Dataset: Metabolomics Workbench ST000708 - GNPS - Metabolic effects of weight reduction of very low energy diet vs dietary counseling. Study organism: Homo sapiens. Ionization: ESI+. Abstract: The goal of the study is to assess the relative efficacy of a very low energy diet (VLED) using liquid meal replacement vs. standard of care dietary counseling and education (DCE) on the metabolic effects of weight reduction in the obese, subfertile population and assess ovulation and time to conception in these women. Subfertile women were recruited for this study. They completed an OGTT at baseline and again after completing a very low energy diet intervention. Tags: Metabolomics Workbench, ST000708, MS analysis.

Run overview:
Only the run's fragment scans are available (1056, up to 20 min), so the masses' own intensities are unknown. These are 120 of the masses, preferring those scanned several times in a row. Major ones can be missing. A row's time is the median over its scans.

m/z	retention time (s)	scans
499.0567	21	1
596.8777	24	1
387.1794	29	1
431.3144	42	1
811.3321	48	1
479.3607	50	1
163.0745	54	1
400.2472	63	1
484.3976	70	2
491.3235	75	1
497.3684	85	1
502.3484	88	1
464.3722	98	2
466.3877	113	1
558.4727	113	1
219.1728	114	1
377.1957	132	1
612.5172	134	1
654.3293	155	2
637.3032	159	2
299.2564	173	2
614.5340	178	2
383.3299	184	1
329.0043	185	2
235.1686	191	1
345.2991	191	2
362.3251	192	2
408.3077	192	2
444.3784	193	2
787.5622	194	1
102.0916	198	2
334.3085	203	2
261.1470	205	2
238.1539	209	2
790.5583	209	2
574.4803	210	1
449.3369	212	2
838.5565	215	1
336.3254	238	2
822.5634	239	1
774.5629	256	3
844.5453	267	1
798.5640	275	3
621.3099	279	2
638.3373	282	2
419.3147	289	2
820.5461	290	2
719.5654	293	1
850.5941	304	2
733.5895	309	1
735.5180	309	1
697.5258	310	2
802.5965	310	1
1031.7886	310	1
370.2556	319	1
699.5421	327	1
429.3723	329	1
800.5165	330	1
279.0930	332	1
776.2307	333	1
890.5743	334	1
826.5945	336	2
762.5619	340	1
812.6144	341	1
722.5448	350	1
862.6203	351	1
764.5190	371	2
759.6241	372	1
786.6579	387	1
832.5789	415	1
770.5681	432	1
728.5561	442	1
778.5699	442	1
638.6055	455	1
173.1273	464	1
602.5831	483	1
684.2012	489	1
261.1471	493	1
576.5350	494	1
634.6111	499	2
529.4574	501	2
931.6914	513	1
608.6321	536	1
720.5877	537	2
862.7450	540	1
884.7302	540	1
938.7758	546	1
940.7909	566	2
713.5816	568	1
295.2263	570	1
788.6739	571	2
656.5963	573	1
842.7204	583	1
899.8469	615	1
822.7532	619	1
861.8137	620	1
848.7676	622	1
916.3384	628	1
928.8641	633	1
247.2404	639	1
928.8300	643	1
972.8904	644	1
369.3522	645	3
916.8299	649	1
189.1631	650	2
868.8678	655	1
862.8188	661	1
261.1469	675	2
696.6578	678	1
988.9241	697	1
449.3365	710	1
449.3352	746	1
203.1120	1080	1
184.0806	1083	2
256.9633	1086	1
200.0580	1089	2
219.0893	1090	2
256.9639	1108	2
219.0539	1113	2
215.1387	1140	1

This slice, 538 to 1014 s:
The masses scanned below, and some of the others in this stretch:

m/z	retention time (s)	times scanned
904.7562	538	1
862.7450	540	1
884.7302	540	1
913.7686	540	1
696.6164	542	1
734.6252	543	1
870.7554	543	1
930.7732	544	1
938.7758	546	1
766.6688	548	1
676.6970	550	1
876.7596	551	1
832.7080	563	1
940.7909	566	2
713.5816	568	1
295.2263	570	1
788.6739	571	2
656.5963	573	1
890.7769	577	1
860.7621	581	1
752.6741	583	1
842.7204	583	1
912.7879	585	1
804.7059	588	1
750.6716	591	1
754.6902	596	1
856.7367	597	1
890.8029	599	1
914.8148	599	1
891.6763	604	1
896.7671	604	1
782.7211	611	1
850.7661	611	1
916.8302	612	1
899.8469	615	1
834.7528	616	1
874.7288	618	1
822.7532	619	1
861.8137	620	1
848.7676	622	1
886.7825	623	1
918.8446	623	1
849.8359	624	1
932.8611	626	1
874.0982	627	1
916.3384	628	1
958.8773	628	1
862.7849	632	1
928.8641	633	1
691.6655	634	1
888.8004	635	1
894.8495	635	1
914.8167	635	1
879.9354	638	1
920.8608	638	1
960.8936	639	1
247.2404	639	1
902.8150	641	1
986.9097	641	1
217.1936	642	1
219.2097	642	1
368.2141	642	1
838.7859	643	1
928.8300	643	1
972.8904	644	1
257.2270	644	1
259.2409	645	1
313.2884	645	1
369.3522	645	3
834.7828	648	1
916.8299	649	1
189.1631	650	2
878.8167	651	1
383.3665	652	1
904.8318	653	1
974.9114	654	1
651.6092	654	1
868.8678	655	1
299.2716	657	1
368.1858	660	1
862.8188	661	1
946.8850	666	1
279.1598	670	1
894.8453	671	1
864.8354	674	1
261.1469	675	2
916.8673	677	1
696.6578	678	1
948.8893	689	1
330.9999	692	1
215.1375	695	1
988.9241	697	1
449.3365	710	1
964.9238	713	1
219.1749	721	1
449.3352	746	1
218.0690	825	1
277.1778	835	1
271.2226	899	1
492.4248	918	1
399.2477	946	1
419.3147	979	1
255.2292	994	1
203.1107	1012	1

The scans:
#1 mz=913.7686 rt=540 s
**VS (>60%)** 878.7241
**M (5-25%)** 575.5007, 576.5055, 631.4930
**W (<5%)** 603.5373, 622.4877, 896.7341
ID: Tentative composition C57H102NO7+. The selected precursor is its M+1 isotope peak.

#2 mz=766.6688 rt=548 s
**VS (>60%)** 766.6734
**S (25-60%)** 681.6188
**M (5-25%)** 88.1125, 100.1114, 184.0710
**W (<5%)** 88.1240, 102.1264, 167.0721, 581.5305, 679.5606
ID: Low-mass fragments fit 100.1114 C6H14N+, 88.1125 C5H14N+.

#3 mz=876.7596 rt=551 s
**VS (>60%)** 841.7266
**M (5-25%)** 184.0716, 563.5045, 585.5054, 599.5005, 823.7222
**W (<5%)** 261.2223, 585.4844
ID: Tentative composition C54H102NO7+.
Fragment ions:
563.5045: C36H67O4+
585.5054: C35H69O6+
841.7266: C54H97O6+

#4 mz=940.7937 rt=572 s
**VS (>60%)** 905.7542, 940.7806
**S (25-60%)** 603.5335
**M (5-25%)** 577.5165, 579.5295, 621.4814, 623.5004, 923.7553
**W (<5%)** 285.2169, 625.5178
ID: Tentative composition C59H106NO7+.
Fragment ions:
577.5165: C37H69O4+
603.5335: C39H71O4+
623.5004: C41H67O4+
625.5178: C41H69O4+
905.7542: C59H101O6+

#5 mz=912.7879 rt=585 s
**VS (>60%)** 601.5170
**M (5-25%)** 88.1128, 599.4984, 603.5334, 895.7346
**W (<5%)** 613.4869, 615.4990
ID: Tentative composition C58H104NO6+. The selected precursor is its M+2 isotope peak.

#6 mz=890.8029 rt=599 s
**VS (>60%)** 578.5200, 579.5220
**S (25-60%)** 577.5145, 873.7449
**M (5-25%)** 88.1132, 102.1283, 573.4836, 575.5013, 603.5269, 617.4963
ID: Tentative composition C56H106NO6+. The selected precursor is its M+2 isotope peak.

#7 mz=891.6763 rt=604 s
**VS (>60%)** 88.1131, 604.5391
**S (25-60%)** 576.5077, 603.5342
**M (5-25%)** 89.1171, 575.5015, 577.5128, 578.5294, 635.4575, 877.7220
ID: Tentative composition C55H96KO6+. Another ion of the same compound would help confirm this.

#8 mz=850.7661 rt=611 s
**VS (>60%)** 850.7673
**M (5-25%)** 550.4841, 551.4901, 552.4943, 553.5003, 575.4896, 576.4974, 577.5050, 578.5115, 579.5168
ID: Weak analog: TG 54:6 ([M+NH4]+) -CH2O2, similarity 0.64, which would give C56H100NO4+.

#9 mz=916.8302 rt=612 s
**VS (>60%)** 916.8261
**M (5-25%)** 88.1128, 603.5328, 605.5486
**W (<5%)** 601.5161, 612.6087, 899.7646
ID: The ion is C58H110NO6+. Class: Glycerolipids. A better scan would help confirm this.
Fragment ions:
601.5161: C39H69O4+
603.5328: C39H71O4+
605.5486: C39H73O4+
612.6087: C42H78NO+
916.8261: precursor

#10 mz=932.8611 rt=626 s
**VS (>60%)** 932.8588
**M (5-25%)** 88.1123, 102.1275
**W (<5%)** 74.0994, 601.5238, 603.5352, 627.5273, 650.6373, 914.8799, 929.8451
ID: Tentative composition C59H114NO6+. A better scan would help confirm this.
Fragment ions:
603.5352: C39H71O4+
932.8588: precursor

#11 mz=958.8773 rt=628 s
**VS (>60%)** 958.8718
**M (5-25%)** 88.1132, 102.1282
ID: Tentative composition C61H116NO6+. A better scan would help confirm this.

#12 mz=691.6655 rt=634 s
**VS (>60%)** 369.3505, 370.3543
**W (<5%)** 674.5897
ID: Candidate ion formulas, none certain: C44H87N2O3+, score 0.11.

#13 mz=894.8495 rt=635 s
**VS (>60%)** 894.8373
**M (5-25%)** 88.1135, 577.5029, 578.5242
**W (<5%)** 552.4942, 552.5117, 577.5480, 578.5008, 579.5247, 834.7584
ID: Tentative composition C56H112NO6+. A better scan would help confirm this.

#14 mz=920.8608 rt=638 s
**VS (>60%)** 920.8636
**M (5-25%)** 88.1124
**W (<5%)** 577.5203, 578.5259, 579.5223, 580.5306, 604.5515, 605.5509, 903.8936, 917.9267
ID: Tentative composition C58H114NO6+. A better scan would help confirm this.
Fragment ions:
577.5203: C37H69O4+
580.5306: C36H70NO4+
604.5515: C35H74NO6+
605.5509: C39H73O4+
920.8636: precursor

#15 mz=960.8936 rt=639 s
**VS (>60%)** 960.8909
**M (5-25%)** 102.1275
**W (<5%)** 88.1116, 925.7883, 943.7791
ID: Tentative composition C61H118NO6+.

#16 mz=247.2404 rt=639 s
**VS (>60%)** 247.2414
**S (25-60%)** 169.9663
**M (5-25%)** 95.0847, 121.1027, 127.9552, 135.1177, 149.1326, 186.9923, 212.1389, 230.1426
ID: Low-mass fragments fit 149.1326 C11H17+, 95.0847 C7H11+.

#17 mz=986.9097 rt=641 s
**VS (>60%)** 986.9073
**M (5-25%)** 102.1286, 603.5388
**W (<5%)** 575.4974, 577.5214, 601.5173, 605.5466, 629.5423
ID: Tentative composition C63H120NO6+. A better scan would help confirm this.

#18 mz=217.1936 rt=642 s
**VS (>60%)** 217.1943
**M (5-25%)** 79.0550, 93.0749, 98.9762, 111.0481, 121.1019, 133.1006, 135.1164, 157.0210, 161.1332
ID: Tentative composition C16H25+. The call may need more than this one scan.

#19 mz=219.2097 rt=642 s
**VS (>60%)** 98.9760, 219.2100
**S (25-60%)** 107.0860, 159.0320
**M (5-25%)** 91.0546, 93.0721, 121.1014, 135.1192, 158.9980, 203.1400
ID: Tentative composition C16H27+. The call may need more than this one scan.

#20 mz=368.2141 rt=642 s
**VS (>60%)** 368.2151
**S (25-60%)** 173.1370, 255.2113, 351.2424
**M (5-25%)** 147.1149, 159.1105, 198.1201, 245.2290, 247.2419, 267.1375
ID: No annotation.

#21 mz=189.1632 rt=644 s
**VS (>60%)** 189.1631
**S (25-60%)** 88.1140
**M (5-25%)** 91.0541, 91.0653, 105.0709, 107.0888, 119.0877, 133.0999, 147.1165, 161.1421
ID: Tentative composition C14H21+.

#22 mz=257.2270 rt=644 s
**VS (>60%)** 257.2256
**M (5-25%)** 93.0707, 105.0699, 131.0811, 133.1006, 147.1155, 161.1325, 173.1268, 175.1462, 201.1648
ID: The ion is C19H29+.

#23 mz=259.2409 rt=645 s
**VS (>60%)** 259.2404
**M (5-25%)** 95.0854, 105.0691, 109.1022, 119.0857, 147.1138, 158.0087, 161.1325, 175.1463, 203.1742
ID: The ion is C19H31+. A better scan would help confirm this.

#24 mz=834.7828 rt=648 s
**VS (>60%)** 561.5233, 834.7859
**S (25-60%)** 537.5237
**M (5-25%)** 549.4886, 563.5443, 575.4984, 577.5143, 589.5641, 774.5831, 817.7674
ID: Tentative composition C53H104NO5+.
Fragment ions:
537.5237: C35H69O3+
549.4886: C35H65O4+
561.5233: C37H69O3+
577.5143: C37H69O4+
834.7859: precursor

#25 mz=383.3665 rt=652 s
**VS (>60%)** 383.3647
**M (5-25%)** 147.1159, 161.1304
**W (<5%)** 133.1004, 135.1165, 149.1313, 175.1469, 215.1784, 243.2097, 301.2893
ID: The ion is C28H47+.
Fragment ions:
133.1004: C10H13+
135.1165: C10H15+
147.1159: C11H15+
149.1313: C11H17+
175.1469: C13H19+
215.1784: C16H23+
243.2097: C18H27+
301.2893: C22H37+
383.3647: precursor

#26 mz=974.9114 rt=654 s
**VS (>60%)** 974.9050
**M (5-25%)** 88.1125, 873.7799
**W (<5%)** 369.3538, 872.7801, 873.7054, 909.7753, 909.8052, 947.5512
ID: Tentative composition C62H120NO6+. A better scan would help confirm this.

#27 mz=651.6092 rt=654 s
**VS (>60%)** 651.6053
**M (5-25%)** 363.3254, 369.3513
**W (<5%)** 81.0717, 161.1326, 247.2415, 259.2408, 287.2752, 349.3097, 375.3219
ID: Tentatively the lipid CE 18:1 (C45H78O2, [M+H]+).
Fragment ions:
161.1326: C12H17+
247.2415: C18H31+
259.2408: C19H31+
349.3097: C23H41O2+
363.3254: C24H43O2+
369.3513: C27H45+
651.6053: precursor

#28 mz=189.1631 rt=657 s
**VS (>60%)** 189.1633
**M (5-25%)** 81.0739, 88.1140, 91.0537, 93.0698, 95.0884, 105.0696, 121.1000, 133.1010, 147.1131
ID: Tentative composition C14H21+. A better scan would help confirm this.

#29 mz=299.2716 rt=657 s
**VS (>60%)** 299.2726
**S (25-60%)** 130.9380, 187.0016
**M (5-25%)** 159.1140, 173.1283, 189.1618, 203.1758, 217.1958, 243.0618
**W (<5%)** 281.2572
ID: Unknown.

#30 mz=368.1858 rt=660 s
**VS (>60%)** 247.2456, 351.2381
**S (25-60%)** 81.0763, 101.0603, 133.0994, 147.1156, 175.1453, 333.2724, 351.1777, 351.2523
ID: Tentative composition C22H26NO4+. A better scan would help confirm this.

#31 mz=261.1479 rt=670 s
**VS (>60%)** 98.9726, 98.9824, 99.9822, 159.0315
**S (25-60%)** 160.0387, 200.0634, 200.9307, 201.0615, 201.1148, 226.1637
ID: Not annotated.

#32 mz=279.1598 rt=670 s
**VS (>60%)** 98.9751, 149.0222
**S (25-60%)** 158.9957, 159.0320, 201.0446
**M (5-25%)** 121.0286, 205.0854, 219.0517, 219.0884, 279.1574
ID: Probably not a sample metabolite as such: calcium adduct ion, CaC10H27N2O4+.

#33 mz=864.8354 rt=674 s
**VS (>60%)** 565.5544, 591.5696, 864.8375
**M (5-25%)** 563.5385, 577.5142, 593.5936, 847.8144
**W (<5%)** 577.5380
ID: Tentative composition C55H110NO5+. Another ion of the same compound would help confirm this.
Fragment ions:
563.5385: C37H71O3+
565.5544: C37H73O3+
591.5696: C39H75O3+
864.8375: precursor

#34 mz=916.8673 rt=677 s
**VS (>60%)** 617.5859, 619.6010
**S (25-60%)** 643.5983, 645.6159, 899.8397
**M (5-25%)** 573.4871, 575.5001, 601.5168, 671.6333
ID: Tentative composition C59H114NO5+.
Fragment ions:
575.5001: C37H67O4+
617.5859: C41H77O3+
619.6010: C41H79O3+
643.5983: C43H79O3+
645.6159: C43H81O3+
671.6333: C45H83O3+
899.8397: C59H111O5+

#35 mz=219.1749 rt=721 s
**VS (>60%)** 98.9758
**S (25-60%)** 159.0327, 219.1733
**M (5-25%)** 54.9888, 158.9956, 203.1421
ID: Tentative composition C15H23O+. The call may need more than this one scan. Some main peaks are unassigned, so the spectrum may be mixed.

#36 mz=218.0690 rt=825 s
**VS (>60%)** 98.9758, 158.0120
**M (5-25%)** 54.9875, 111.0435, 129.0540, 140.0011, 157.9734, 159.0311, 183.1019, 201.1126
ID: Probably not a sample metabolite as such: calcium adduct ion, CaC7H16NO4+.

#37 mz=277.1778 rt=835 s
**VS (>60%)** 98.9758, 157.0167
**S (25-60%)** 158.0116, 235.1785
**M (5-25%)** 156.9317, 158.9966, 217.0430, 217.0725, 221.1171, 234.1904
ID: Probably not a sample metabolite as such: calcium adduct ion, CaC11H29N2O3+.

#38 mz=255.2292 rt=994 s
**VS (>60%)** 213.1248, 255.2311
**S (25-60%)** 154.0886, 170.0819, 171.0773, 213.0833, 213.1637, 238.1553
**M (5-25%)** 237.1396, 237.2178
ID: Losses from the precursor: H2O to 237.2178.

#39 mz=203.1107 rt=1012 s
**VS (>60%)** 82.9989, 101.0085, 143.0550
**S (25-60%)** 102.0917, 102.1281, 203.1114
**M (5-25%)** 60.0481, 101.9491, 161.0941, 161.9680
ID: No confident match or formula.

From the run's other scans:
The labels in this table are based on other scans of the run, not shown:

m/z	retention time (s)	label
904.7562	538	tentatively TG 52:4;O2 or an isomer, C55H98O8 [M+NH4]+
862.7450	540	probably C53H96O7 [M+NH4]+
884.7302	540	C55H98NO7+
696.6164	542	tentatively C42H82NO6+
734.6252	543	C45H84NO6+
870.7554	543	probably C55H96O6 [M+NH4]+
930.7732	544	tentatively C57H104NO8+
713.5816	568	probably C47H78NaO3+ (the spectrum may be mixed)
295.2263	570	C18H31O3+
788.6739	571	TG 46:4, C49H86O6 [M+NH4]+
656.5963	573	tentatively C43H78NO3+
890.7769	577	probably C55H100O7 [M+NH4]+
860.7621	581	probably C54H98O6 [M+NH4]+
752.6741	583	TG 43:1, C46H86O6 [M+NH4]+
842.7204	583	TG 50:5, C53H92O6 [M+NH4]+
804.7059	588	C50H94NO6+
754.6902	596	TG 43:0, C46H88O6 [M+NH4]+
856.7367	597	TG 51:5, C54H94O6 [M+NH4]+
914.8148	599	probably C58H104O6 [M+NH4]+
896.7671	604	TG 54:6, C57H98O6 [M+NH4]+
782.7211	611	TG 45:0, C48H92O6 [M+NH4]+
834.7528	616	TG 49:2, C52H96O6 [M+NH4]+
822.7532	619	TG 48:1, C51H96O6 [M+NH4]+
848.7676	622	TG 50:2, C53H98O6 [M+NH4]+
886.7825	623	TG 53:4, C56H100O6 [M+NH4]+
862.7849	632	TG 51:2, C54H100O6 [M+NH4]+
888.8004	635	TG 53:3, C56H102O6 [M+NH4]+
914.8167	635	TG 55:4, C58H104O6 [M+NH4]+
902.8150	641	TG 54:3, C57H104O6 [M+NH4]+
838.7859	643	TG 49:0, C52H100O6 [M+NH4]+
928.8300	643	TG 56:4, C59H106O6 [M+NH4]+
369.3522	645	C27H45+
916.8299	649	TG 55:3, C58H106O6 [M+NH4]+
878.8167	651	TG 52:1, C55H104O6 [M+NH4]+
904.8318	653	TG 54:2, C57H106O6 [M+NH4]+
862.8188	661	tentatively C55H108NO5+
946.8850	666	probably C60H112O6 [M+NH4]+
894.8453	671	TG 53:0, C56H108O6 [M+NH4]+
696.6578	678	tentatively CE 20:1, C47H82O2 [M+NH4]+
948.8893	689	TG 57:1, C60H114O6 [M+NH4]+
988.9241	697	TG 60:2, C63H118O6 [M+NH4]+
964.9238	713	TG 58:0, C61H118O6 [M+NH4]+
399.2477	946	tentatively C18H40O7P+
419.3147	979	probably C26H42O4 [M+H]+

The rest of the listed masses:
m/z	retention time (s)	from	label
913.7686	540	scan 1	perhaps an isotope peak of C57H102NO7+
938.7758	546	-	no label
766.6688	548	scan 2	no label
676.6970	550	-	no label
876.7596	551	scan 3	tentatively C54H102NO7+
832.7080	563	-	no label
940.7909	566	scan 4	tentatively C59H106NO7+
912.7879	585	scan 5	perhaps an isotope peak of C58H104NO6+
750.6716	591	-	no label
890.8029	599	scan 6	perhaps an isotope peak of C56H106NO6+
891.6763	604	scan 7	tentatively C55H96KO6+
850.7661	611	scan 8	no label
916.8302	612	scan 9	probably C58H110NO6+
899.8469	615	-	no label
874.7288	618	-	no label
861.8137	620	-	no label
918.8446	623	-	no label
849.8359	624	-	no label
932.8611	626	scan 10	tentatively C59H114NO6+
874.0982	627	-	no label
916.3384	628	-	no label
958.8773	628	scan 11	tentatively C61H116NO6+
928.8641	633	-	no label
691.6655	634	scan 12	no label
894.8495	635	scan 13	tentatively C56H112NO6+
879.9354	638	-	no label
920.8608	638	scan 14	tentatively C58H114NO6+
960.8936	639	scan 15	tentatively C61H118NO6+
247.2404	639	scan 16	no label
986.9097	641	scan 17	tentatively C63H120NO6+
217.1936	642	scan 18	tentatively C16H25+
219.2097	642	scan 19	tentatively C16H27+
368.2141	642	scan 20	no label
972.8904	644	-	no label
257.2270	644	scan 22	probably C19H29+
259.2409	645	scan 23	probably C19H31+
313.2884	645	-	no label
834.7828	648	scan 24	tentatively C53H104NO5+
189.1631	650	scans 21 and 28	tentatively C14H21+
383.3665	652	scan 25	C28H47+
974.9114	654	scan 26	tentatively C62H120NO6+
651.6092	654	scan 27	tentatively CE 18:1, C45H78O2 [M+H]+
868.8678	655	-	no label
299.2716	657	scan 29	no label
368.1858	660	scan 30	tentatively C22H26NO4+
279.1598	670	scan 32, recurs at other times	probably a calcium adduct ion (perhaps background, or a peak's tail)
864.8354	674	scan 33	tentatively C55H110NO5+
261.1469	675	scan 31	no label
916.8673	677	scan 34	tentatively C59H114NO5+
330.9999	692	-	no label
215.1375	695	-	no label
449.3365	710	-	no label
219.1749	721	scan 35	tentatively C15H23O+ (the spectrum may be mixed)
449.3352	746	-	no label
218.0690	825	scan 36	probably a calcium adduct ion
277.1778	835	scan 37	probably a calcium adduct ion
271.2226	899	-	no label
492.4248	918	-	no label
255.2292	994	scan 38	no label
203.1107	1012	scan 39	no label